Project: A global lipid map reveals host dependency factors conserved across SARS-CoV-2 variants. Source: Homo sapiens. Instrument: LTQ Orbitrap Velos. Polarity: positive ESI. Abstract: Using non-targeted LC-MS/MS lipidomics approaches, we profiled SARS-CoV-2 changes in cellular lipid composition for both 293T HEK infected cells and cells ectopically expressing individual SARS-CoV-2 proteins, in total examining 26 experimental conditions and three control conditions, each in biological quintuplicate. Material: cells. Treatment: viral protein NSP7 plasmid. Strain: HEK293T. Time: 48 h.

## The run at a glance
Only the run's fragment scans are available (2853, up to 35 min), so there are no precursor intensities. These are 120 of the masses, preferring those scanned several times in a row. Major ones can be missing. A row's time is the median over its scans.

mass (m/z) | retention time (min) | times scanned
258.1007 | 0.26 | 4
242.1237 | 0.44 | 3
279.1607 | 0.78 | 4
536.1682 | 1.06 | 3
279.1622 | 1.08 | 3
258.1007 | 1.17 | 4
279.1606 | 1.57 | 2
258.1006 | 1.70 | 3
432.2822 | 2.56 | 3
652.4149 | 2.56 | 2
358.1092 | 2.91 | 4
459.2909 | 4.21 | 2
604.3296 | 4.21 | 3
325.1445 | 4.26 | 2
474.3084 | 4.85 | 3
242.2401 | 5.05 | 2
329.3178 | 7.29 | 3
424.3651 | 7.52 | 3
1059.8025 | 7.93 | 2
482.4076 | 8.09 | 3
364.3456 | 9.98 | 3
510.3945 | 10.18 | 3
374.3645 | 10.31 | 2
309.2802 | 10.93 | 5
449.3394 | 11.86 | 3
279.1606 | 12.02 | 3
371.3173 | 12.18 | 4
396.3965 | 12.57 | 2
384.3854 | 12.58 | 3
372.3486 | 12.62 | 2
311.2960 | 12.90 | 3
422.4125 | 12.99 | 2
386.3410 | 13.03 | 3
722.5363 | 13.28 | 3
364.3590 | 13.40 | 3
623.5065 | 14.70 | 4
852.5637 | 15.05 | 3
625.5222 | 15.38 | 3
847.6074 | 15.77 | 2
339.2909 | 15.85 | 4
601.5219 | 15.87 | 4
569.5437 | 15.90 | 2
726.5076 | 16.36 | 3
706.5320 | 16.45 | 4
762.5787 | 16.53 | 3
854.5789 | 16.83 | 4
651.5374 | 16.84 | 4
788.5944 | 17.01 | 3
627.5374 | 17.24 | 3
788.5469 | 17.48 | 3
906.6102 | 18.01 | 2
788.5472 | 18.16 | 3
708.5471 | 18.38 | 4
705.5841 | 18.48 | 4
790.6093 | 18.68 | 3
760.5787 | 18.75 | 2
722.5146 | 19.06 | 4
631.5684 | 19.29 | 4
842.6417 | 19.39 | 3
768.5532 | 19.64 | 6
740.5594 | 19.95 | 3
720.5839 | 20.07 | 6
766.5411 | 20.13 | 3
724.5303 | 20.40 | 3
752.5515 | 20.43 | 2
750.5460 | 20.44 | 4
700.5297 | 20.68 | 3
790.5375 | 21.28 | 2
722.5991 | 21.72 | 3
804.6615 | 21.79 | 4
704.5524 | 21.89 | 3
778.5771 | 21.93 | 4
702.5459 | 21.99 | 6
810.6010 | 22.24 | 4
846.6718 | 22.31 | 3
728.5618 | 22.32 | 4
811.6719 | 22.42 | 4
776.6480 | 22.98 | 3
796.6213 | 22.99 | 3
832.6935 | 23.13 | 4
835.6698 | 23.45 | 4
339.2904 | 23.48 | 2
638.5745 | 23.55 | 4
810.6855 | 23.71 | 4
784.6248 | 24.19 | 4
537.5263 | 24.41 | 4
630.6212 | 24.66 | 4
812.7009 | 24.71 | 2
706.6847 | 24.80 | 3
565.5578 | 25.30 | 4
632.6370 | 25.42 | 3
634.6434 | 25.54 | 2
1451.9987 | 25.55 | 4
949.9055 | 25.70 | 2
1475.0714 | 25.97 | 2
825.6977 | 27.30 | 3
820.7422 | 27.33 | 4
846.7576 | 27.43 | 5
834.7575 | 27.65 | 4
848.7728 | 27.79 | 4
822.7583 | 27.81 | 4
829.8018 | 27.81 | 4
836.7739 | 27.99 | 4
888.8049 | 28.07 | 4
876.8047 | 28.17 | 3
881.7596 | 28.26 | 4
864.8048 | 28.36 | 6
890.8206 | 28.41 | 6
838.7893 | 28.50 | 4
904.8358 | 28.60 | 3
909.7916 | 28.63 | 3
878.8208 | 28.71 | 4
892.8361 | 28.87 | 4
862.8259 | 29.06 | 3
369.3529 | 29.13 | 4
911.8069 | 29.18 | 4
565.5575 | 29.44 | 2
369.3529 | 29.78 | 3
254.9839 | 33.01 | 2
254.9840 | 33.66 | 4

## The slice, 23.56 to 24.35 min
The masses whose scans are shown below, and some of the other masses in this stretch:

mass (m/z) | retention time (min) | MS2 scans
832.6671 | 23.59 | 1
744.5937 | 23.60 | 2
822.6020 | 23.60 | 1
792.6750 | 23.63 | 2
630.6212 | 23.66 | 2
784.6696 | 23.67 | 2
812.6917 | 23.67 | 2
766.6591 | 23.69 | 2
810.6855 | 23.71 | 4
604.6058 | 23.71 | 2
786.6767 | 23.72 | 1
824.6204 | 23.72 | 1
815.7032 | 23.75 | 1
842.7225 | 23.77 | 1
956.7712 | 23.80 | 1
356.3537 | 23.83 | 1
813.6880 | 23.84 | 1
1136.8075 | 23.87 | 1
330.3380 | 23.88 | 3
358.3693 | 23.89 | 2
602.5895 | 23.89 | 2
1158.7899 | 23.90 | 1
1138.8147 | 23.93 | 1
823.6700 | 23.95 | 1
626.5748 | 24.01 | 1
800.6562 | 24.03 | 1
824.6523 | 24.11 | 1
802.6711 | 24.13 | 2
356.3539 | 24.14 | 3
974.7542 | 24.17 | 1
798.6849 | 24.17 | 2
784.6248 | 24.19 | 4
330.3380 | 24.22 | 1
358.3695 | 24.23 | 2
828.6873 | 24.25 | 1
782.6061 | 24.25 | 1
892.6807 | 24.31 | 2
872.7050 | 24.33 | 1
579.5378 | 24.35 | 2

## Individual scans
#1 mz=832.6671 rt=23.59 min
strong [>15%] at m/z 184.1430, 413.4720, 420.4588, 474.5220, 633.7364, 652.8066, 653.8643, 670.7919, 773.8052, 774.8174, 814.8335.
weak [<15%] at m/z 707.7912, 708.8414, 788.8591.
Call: Tentative composition C48H91NNaO8+. Another ion of the same compound would help confirm this.

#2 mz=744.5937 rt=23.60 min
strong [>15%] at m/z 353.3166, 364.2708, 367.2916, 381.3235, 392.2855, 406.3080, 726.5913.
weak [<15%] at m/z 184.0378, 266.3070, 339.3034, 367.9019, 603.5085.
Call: Tentative composition C42H83NO7P+. A better scan would help confirm this.

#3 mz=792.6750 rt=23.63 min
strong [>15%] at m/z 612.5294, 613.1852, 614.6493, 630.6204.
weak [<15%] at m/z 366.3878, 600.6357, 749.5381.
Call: Ion formula C48H90NO7+; adduct and structure open. A better scan would help confirm this.

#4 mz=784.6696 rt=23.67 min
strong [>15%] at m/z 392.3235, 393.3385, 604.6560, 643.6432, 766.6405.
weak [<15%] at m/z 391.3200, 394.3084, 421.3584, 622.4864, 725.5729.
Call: Tentative composition C46H90NO8+. A better scan would help confirm this. Much of the strong signal is not assigned to this ion.

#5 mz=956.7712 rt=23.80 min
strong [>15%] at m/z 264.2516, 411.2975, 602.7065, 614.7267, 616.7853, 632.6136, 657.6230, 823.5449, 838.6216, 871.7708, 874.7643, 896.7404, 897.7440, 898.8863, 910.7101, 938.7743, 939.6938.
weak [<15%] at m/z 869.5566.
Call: Tentative composition C62H102NO6+. A better scan would help confirm this.

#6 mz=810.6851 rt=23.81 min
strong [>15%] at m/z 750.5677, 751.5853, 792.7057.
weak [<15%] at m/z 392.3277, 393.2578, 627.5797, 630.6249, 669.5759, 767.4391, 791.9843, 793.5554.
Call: Ion formula C48H92NO8+; adduct and structure open. A better scan would help confirm this. Much of the strong signal is not assigned to this ion.

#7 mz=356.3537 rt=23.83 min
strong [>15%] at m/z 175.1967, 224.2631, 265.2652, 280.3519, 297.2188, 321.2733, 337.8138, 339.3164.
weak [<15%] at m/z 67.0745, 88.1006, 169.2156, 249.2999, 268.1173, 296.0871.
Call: Ion formula C22H46NO2+; adduct and structure open. Much of the strong signal is not assigned to this ion.

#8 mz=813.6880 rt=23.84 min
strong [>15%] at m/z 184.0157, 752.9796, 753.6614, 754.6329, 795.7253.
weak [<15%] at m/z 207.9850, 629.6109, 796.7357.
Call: Tentative composition C47H94N2O6P+. A better scan would help confirm this.

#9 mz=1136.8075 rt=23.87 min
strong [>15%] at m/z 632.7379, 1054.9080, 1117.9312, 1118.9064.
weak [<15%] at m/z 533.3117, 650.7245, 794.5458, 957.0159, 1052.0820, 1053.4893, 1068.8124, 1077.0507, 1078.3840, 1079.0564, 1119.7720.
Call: Tentative composition C60H114NO18+. A better scan would help confirm this. Much of the strong signal is not assigned to this ion.

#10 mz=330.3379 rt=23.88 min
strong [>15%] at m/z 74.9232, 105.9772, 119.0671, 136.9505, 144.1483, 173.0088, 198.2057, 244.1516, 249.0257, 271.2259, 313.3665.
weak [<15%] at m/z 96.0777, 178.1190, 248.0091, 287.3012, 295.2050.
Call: Tentative composition C20H44NO2+. Much of the strong signal is not assigned to this ion.

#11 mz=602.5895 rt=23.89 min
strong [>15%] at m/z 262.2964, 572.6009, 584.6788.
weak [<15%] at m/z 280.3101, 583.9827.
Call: Ion formula C40H76NO2+; adduct and structure open. A better scan would help confirm this. Much of the strong signal is not assigned to this ion.

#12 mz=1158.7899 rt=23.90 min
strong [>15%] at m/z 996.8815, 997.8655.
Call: Tentative composition C60H113NNaO18+. Another ion of the same compound would help confirm this.

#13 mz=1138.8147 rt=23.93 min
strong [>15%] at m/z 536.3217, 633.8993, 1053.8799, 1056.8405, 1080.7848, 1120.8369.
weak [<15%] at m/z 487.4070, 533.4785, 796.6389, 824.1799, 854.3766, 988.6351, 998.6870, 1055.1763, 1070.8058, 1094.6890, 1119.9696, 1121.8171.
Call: Tentative composition C60H114NO18+. What was isolated is the M+2 isotope of that ion.

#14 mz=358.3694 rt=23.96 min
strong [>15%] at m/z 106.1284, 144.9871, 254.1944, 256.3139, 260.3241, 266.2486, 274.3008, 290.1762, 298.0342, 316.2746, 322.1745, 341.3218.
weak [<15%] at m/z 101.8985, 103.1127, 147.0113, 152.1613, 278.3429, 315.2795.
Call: Tentative composition C22H48NO2+. Much of the strong signal is not assigned to this ion.

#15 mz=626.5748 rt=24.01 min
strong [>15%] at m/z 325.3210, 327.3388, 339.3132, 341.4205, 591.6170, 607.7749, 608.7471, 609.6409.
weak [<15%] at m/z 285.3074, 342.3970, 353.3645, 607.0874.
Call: Tentative composition C38H76NO5+. A better scan would help confirm this. Much of the strong signal is not assigned to this ion.

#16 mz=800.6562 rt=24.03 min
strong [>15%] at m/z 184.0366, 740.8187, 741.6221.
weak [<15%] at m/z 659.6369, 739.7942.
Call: Tentative composition C46H91NO7P+. A better scan would help confirm this. Much of the strong signal is not assigned to this ion.

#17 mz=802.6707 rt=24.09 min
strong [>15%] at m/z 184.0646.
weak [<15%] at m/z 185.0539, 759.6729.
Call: Tentative composition C46H93NO7P+. A better scan would help confirm this.

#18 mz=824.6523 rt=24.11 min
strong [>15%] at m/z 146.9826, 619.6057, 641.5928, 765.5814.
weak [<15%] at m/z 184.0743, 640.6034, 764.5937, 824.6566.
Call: Tentative composition C46H92NNaO7P+. Confidence 0.64. Likely class: Glycerophospholipids.
Annotated peaks:
  146.9826 C2H5NaO4P+
  619.6057 C41H79O3+
  640.6034 C41H79NNaO2+
  765.5814 C43H83NaO7P+ (loss of C3H9N)
  824.6566 precursor

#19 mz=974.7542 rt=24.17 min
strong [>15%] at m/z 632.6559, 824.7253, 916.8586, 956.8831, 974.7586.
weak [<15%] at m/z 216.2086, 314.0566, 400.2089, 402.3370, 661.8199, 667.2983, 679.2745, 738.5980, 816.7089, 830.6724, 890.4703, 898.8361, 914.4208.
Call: Tentative composition C54H104NO13+. A better scan would help confirm this.

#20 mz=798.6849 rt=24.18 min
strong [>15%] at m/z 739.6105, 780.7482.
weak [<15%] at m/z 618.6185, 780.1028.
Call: Tentative composition C47H92NO8+. Confidence 0.82.
Annotated peaks:
  739.6105 C44H83O8+ (loss of C3H9N)

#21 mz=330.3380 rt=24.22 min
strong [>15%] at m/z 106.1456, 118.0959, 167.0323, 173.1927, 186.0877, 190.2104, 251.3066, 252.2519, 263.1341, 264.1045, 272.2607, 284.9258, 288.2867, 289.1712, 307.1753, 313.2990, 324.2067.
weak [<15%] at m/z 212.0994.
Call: Ion formula C20H44NO2+; adduct and structure open. Much of the strong signal is not assigned to this ion.

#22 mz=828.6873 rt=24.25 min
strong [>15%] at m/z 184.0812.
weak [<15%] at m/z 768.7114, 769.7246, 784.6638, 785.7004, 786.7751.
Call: Tentative composition C48H95NO7P+. A better scan would help confirm this.

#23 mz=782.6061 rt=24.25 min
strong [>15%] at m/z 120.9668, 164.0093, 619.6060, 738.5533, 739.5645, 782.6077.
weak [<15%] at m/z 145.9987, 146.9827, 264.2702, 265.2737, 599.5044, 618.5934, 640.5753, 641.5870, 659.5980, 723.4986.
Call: A weak lead: PE O-38:1, C43H86NO7P, [M+Na]+. Confidence 0.89.
Annotated peaks:
  145.9987 C2H6NNaO3P+
  164.0093 C2H8NNaO4P+
  264.2702 C18H34N+
  619.6060 C41H79O3+
  641.5870 C41H78NaO3+
  659.5980 C41H80NaO4+
  739.5645 C41H81NaO7P+ (loss of C2H5N)
  782.6077 precursor

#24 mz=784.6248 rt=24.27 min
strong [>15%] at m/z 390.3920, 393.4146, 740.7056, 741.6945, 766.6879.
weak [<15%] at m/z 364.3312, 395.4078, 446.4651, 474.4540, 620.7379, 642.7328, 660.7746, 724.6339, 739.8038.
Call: Tentative composition C45H87NO7P+. Much of the strong signal is not assigned to this ion.

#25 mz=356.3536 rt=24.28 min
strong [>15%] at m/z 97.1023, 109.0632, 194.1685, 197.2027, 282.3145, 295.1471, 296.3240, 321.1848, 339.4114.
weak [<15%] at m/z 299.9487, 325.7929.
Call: Ion formula C22H46NO2+; adduct and structure open.

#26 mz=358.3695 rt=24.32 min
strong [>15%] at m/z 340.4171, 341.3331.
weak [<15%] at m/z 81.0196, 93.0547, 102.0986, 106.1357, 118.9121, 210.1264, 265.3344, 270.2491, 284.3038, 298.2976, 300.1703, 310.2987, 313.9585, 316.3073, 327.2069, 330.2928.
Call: Tentative composition C22H48NO2+.

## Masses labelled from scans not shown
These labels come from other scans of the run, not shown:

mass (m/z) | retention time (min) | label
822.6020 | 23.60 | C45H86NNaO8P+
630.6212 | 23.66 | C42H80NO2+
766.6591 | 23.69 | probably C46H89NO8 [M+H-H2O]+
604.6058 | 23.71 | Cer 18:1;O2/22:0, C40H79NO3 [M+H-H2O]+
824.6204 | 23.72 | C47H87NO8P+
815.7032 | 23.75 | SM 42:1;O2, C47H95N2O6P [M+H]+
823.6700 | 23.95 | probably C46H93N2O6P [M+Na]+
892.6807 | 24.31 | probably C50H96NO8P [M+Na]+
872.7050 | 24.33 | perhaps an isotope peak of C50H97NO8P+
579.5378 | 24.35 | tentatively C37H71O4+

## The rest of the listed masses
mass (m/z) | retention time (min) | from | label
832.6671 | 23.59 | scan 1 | tentatively C48H91NNaO8+
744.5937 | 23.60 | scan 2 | tentatively C42H83NO7P+
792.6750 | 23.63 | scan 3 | probably C48H90NO7+
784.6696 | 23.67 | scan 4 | tentatively C46H90NO8+ (the spectrum may be mixed)
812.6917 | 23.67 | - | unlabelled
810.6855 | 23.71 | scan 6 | probably C48H92NO8+ (the spectrum may be mixed)
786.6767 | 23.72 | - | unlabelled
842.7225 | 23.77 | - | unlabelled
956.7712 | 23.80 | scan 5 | tentatively C62H102NO6+
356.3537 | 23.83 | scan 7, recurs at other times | probably C22H46NO2+ (the spectrum may be mixed) (perhaps background, or a peak's tail)
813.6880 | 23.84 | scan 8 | tentatively C47H94N2O6P+
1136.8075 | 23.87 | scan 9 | tentatively C60H114NO18+ (the spectrum may be mixed)
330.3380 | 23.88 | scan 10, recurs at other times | tentatively C20H44NO2+ (the spectrum may be mixed) (perhaps background, or a peak's tail)
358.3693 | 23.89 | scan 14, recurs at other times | tentatively C22H48NO2+ (the spectrum may be mixed) (perhaps background, or a peak's tail)
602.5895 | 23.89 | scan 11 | probably C40H76NO2+ (the spectrum may be mixed)
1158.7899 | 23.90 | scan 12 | tentatively C60H113NNaO18+
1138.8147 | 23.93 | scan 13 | perhaps an isotope peak of C60H114NO18+
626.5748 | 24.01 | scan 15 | tentatively C38H76NO5+ (the spectrum may be mixed)
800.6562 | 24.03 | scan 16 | tentatively C46H91NO7P+ (the spectrum may be mixed)
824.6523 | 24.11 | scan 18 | tentatively C46H92NNaO7P+
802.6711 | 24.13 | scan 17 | tentatively C46H93NO7P+
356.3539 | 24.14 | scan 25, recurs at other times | probably C22H46NO2+ (perhaps background, or a peak's tail)
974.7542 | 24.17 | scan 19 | tentatively C54H104NO13+
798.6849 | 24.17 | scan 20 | tentatively C47H92NO8+
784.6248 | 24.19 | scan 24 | tentatively C45H87NO7P+ (the spectrum may be mixed)
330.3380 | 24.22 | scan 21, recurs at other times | probably C20H44NO2+ (the spectrum may be mixed) (perhaps background, or a peak's tail)
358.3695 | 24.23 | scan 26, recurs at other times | tentatively C22H48NO2+ (perhaps background, or a peak's tail)
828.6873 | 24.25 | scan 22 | tentatively C48H95NO7P+
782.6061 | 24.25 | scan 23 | tentatively PE O-38:1, C43H86NO7P [M+Na]+